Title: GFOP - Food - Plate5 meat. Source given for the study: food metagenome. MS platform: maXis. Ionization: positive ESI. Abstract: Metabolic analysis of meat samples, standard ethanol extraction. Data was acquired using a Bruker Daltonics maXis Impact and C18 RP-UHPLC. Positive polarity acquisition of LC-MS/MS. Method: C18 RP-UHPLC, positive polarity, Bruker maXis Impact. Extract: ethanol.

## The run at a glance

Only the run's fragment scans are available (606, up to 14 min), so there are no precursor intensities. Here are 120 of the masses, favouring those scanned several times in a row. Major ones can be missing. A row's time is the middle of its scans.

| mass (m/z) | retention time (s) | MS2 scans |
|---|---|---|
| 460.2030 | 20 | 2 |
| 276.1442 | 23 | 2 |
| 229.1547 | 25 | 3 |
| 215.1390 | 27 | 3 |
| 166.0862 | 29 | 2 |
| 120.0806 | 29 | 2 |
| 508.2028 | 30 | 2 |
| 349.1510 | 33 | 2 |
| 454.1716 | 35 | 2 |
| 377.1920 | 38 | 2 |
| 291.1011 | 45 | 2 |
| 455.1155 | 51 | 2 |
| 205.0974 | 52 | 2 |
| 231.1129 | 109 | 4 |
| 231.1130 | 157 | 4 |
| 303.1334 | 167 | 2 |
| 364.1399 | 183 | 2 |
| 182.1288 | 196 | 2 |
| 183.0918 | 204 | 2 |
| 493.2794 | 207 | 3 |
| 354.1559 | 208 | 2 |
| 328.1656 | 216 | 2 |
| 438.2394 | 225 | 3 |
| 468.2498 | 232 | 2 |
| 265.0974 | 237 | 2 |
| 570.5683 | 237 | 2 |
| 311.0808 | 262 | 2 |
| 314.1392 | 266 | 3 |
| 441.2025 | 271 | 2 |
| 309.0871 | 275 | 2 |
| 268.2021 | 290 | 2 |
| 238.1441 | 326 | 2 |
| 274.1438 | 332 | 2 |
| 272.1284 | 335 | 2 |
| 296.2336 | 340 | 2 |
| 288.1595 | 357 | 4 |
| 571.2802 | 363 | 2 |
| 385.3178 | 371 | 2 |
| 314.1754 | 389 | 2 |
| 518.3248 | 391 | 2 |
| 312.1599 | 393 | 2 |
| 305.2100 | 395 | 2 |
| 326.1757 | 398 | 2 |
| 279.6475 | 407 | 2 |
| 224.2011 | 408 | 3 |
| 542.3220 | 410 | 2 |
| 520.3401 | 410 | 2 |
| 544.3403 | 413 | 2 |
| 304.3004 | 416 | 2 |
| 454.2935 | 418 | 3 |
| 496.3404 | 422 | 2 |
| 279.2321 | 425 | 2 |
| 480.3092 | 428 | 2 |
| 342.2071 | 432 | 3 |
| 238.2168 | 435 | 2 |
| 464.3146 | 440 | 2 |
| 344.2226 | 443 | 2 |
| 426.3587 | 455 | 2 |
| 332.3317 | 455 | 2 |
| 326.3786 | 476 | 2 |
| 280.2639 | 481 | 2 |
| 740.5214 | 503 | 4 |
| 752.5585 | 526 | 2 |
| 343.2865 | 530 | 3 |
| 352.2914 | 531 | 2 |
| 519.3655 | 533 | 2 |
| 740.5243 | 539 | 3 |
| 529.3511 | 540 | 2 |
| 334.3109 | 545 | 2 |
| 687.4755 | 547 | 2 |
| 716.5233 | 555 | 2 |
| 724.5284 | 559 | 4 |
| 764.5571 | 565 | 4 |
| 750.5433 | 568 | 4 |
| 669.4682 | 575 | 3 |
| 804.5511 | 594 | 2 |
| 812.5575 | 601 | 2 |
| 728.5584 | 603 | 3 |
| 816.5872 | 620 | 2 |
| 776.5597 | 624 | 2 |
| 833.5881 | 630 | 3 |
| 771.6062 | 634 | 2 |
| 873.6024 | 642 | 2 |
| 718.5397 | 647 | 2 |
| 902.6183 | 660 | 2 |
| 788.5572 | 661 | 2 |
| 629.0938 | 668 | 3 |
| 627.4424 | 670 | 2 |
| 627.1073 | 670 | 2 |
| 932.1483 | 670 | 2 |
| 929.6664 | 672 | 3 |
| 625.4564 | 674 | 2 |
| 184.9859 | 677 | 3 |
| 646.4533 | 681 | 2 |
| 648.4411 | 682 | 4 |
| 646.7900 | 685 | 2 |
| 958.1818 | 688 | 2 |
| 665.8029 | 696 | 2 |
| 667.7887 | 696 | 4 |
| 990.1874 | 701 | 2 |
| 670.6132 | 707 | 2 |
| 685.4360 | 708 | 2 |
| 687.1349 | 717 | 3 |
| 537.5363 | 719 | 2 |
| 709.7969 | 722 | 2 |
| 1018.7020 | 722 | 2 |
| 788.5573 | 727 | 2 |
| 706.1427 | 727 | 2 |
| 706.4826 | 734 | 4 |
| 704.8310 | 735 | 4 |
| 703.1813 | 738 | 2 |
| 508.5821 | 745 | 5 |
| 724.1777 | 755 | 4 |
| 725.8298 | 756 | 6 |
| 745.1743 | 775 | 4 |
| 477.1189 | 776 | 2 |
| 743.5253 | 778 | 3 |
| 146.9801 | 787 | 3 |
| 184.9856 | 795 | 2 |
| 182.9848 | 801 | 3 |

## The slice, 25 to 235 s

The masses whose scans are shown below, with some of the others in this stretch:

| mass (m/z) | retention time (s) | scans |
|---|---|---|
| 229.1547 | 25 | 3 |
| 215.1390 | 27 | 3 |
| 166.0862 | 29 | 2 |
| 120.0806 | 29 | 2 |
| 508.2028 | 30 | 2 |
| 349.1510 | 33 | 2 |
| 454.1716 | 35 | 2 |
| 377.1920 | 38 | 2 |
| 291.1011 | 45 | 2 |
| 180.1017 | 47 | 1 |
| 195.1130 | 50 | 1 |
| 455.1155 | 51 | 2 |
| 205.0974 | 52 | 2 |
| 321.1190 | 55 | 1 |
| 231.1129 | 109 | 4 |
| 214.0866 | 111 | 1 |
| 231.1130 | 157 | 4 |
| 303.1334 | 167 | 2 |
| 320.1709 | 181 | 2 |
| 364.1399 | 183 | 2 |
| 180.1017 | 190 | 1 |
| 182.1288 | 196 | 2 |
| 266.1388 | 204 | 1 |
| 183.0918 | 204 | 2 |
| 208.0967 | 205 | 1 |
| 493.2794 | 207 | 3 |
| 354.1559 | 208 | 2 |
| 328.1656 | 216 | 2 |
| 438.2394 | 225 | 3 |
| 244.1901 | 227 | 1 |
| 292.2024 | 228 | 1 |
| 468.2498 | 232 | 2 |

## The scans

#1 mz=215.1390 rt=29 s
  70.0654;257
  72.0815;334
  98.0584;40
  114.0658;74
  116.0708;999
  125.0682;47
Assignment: [M+H]+ of C10H18N2O3; probably Valylproline, CC(C)C(N)C(=O)N1CCCC1C(=O)O or a near isomer. Likely class: Carboxylic acids and derivatives.
Peaks: m/z 116.0708 C5H10NO2+ loss of C5H9NO | m/z 72.0815 C4H10N+ loss of C6H9NO3 | m/z 70.0654 C4H8N+ loss of C6H11NO3

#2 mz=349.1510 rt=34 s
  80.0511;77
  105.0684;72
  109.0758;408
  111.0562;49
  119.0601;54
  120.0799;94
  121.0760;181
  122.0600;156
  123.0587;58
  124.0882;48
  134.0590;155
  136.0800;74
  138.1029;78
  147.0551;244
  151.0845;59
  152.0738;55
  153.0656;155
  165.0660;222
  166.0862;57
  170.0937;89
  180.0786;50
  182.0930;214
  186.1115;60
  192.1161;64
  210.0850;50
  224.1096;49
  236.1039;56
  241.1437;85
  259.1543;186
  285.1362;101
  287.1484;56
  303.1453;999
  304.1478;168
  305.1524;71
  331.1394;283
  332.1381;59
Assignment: Ion C16H21N4O5+, likely [M+H]+ of C16H20N4O5; structure open.
Peaks: m/z 331.1394 C16H19N4O4+ loss of H2O | m/z 303.1453 C15H19N4O3+ loss of CH2O2 | m/z 259.1543 C14H19N4O+ loss of C2H2O4 | m/z 186.1115 C9H16NO3+ loss of C7H5N3O2 | m/z 182.0930 C8H12N3O2+ loss of C8H9NO3 | m/z 166.0862 C9H12NO2+ loss of C7H9N3O3 | m/z 165.0660 C8H9N2O2+ loss of C8H12N2O3 | m/z 153.0656 C7H9N2O2+ loss of C9H12N2O3 | m/z 147.0551 C8H7N2O+ | m/z 138.1029 C7H12N3+ | m/z 122.0600 C7H8NO+ | m/z 121.0760 C7H9N2+ | m/z 120.0799 C8H10N+ | m/z 119.0601 C7H7N2+ | m/z 111.0562 C5H7N2O+ | m/z 109.0758 C6H9N2+

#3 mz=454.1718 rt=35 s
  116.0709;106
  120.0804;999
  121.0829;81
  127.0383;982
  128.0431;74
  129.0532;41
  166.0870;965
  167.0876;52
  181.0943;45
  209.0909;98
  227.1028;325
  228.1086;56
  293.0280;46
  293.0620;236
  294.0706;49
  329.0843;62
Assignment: Low-mass fragments fit 120.0804 C8H10N+, 116.0709 C5H10NO2+.

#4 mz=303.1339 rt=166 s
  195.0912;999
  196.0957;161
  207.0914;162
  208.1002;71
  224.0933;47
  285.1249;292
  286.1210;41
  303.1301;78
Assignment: [M+H]+ of C16H18N2O4; best candidate, uncertain: Aspergillspin B, OCC(O)C(O)CC(O)c1nccc2c1[nH]c1ccccc12. Likely class: Harmala alkaloids.
Possible structures for C16H18N2O4 [M+H]+ (probability): Aspergillspin B, OCC(O)C(O)CC(O)c1nccc2c1[nH]c1ccccc12 (0.63) | none of these (0.37)
Peaks: m/z 303.1301 C16H19N2O4+ precursor | m/z 207.0914 C14H11N2+ | m/z 195.0912 C13H11N2+ loss of C3H8O4

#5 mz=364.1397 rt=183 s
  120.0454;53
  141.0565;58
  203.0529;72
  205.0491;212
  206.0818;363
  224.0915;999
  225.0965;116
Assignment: Tentative composition C18H22NO7+.
Peaks: m/z 224.0915 C11H14NO4+ loss of C7H8O3 | m/z 206.0818 C11H12NO3+ loss of C7H10O4 | m/z 205.0491 C11H9O4+ loss of C7H13NO3

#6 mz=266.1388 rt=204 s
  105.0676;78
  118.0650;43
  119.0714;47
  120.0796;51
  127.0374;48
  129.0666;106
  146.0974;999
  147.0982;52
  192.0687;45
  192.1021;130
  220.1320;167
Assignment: Tentative composition C14H20NO4+. The call may need more than this one scan.

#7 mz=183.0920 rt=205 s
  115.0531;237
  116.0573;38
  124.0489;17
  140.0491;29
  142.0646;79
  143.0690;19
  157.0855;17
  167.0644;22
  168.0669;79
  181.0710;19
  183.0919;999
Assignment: Tentative composition C12H11N2+. The call may need more than this one scan.

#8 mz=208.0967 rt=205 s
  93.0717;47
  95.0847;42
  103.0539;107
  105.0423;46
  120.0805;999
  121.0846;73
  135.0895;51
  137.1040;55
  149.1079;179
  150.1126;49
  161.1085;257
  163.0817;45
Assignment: [M+H]+ of C11H13NO3, probably N-acetylphenylalanine, CC(=O)NC(Cc1ccccc1)C(=O)O. Likely class: Carboxylic acids and derivatives.
Possible structures for C11H13NO3 [M+H]+ (probability): N-acetylphenylalanine, CC(=O)NC(Cc1ccccc1)C(=O)O (0.76) | none of these (0.24)
Peaks: m/z 120.0805 C8H10N+ phenylalanine immonium | m/z 103.0539 C8H7+ loss of C3H7NO3 | m/z 95.0847 C7H11+ loss of C4H3NO3

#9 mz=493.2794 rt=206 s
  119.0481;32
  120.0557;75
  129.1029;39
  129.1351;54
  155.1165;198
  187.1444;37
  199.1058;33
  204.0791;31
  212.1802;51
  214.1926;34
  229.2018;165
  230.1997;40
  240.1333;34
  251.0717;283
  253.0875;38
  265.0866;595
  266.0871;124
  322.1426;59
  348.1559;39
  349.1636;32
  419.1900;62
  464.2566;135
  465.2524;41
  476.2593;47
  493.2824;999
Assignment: Tentatively O=C1C2c3cc(ccc3OC2c2ccc(O)cc2)C2CC(O)=NCCCN1CCCCNCCCN2 or a related isomer (C28H36N4O4, [M+H]+).
Possible structures for C28H36N4O4 [M+H]+ (probability): O=C1C2c3cc(ccc3OC2c2ccc(O)cc2)C2CC(O)=NCCCN1CCCCNCCCN2 (0.35) | O=C1CC2NCCCNCCCCN(CCCN1)C(=O)C=Cc1ccc(O)c(c1)Oc1ccc2cc1 (0.12) | O=C1CC2NCCCNCCCCN(CCCN1)C(=O)C1c3c(cccc32)OC1c1ccc(O)cc1 (0.11) | O=C1CC2NCCCCNCCCN(CCCN1)C(=O)C1c3cc2ccc3OC1c1ccc(O)cc1 (0.06) | none of these (0.36)
Peaks: m/z 493.2824 C28H37N4O4+ precursor | m/z 322.1426 C20H20NO3+ loss of C8H17N3O | m/z 265.0866 C17H13O3+ | m/z 240.1333 C11H18N3O3+ | m/z 229.2018 C11H25N4O+ | m/z 187.1444 C9H19N2O2+ | m/z 129.1029 C6H13N2O+ | m/z 120.0557 C6H6N3+ | m/z 119.0481 C8H7O+

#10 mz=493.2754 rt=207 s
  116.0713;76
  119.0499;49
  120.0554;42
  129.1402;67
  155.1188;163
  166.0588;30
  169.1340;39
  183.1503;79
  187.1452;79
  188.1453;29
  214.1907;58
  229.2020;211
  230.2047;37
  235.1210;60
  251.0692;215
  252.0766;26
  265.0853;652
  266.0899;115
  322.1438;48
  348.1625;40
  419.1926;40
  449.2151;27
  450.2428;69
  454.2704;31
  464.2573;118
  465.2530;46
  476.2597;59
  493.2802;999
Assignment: Low-mass fragments fit 169.1340 C9H17N2O+, 120.0554 C6H6N3+.

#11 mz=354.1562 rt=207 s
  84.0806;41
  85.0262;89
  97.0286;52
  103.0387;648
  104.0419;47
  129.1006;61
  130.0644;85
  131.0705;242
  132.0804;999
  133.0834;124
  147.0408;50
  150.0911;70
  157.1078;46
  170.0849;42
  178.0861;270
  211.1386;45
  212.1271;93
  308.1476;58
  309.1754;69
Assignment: Low-mass fragments fit 150.0911 C9H12NO+, 132.0804 C9H10N+, 131.0705 C6H11O3+, 130.0644 C9H8N+, 103.0387 C4H7O3+, 97.0286 C5H5O2+.

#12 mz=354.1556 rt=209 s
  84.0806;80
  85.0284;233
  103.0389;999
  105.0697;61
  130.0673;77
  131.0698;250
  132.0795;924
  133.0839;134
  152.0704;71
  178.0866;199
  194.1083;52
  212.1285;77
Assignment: Low-mass fragments fit 152.0704 C8H10NO2+, 105.0697 C8H9+, 103.0389 C4H7O3+, 85.0284 C4H5O2+, 84.0806 C5H10N+.

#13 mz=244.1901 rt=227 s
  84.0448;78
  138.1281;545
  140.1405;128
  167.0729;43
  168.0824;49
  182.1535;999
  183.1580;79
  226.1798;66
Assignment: Tentative composition C13H26NO3+.
Peaks: m/z 226.1798 C13H24NO2+ loss of H2O | m/z 182.1535 C11H20NO+ loss of C2H6O2 | m/z 138.1281 C9H16N+ loss of C4H10O3 | m/z 84.0448 C4H6NO+ loss of C9H20O2

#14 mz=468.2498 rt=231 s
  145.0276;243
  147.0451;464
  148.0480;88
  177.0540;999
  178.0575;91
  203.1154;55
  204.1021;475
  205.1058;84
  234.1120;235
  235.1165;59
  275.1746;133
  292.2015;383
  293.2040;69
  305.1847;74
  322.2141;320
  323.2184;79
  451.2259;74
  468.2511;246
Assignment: Tentatively COc1cc(C=CC(=O)NCCCCN(CCCN)C(=O)C=Cc2ccc(O)cc2)ccc1O or a related isomer (C26H33N3O5, [M+H]+). Likely class: Cinnamic acids and derivatives.
Possible structures for C26H33N3O5 [M+H]+ (probability): COc1cc(C=CC(=O)NCCCCN(CCCN)C(=O)C=Cc2ccc(O)cc2)ccc1O (0.12) | COc1cc(C=CC(=O)NCCCCNCCCNC(=O)C=Cc2ccc(O)cc2)ccc1O (0.11) | COc1cc(C=CC(=O)N(CCCCN)CCCNC(=O)C=Cc2ccc(O)cc2)ccc1O (0.10) | COc1cc(C=CC(=O)NCCCNCCCCNC(=O)C=Cc2ccc(O)cc2)ccc1O (0.05) | none of these (0.62)
Peaks: m/z 468.2511 C26H34N3O5+ precursor | m/z 322.2141 C19H30O4+• | m/z 305.1847 C17H25N2O3+ loss of C9H9NO2 | m/z 292.2015 C16H26N3O2+ loss of C10H8O3 | m/z 275.1746 C16H23N2O2+ loss of C10H11NO3 | m/z 234.1120 C13H16NO3+ | m/z 204.1021 C12H14NO2+ | m/z 177.0540 C10H9O3+ | m/z 145.0276 C9H5O2+

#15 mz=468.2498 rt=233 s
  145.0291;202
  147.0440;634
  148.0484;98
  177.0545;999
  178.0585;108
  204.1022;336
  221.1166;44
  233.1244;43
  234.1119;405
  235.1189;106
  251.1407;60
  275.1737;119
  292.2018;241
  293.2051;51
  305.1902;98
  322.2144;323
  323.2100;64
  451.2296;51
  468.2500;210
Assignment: Tentatively COc1cc(C=CC(=O)NCCCCN(CCCN)C(=O)C=Cc2ccc(O)cc2)ccc1O or a related isomer (C26H33N3O5, [M+H]+). Likely class: Cinnamic acids and derivatives.
Possible structures for C26H33N3O5 [M+H]+ (probability): COc1cc(C=CC(=O)NCCCCN(CCCN)C(=O)C=Cc2ccc(O)cc2)ccc1O (0.12) | COc1cc(C=CC(=O)NCCCCNCCCNC(=O)C=Cc2ccc(O)cc2)ccc1O (0.11) | COc1cc(C=CC(=O)N(CCCCN)CCCNC(=O)C=Cc2ccc(O)cc2)ccc1O (0.10) | COc1cc(C=CC(=O)NCCCNCCCCNC(=O)C=Cc2ccc(O)cc2)ccc1O (0.05) | none of these (0.62)
Peaks: m/z 468.2500 C26H34N3O5+ precursor | m/z 322.2144 C19H30O4+• | m/z 305.1902 C22H25O+ loss of C4H9N3O4 | m/z 292.2018 C16H26N3O2+ loss of C10H8O3 | m/z 234.1119 C13H16NO3+ | m/z 221.1166 C13H17O3+ | m/z 204.1022 C12H14NO2+ | m/z 177.0545 C10H9O3+ | m/z 147.0440 C9H7O2+ | m/z 145.0291 C9H5O2+

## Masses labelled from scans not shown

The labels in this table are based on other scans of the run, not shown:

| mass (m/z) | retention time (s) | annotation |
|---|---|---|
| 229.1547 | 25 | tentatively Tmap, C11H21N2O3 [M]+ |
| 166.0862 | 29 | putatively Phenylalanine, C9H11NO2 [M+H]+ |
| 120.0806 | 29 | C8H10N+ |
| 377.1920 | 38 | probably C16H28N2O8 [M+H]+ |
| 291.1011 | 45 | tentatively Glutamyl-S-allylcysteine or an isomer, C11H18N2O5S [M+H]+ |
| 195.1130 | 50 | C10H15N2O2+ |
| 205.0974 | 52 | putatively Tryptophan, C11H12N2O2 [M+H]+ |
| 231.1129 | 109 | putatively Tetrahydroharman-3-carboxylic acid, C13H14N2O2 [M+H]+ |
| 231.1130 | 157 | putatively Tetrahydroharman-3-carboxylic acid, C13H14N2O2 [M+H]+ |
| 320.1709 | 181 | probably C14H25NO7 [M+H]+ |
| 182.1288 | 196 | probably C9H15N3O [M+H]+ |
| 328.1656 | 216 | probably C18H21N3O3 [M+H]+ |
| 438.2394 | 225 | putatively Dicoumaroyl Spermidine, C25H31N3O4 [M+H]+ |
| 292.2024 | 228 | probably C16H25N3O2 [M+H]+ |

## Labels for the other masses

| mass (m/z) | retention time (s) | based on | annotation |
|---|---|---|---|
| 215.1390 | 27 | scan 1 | likely Valylproline or an isomer, C10H18N2O3 [M+H]+ |
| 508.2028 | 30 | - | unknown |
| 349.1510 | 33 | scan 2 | probably C16H20N4O5 [M+H]+ |
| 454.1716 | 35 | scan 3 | unknown |
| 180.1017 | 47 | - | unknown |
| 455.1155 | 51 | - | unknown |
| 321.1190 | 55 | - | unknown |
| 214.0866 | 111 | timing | probably [M+H-NH3]+ of the molecule that gives 231.1129 (putatively Tetrahydroharman-3-carboxylic acid) |
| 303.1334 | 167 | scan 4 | tentatively Aspergillspin B, C16H18N2O4 [M+H]+ |
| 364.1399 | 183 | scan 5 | tentatively C18H22NO7+ |
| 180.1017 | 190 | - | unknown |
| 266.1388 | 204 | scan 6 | tentatively C14H20NO4+ |
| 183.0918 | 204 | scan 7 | tentatively C12H11N2+ |
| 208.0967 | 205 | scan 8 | likely N-acetylphenylalanine, C11H13NO3 [M+H]+ |
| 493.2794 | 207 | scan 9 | tentatively O=C1C2c3cc(ccc3OC2c2ccc(O)cc2)C2CC(O)=NCCCN1CCCCNCCCN2 or an isomer, C28H36N4O4 [M+H]+ |
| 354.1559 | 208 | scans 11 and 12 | unknown |
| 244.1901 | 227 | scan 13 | tentatively C13H26NO3+ |
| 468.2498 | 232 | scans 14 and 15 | tentatively COc1cc(C=CC(=O)NCCCCN(CCCN)C(=O)C=Cc2ccc(O)cc2)ccc1O or an isomer, C26H33N3O5 [M+H]+ |

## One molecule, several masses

- At 109 s, 2 masses probably come from one molecule, putatively Tetrahydroharman-3-carboxylic acid (C13H14N2O2): 231.1129 [M+H]+ and 214.0866 [M+H-NH3]+.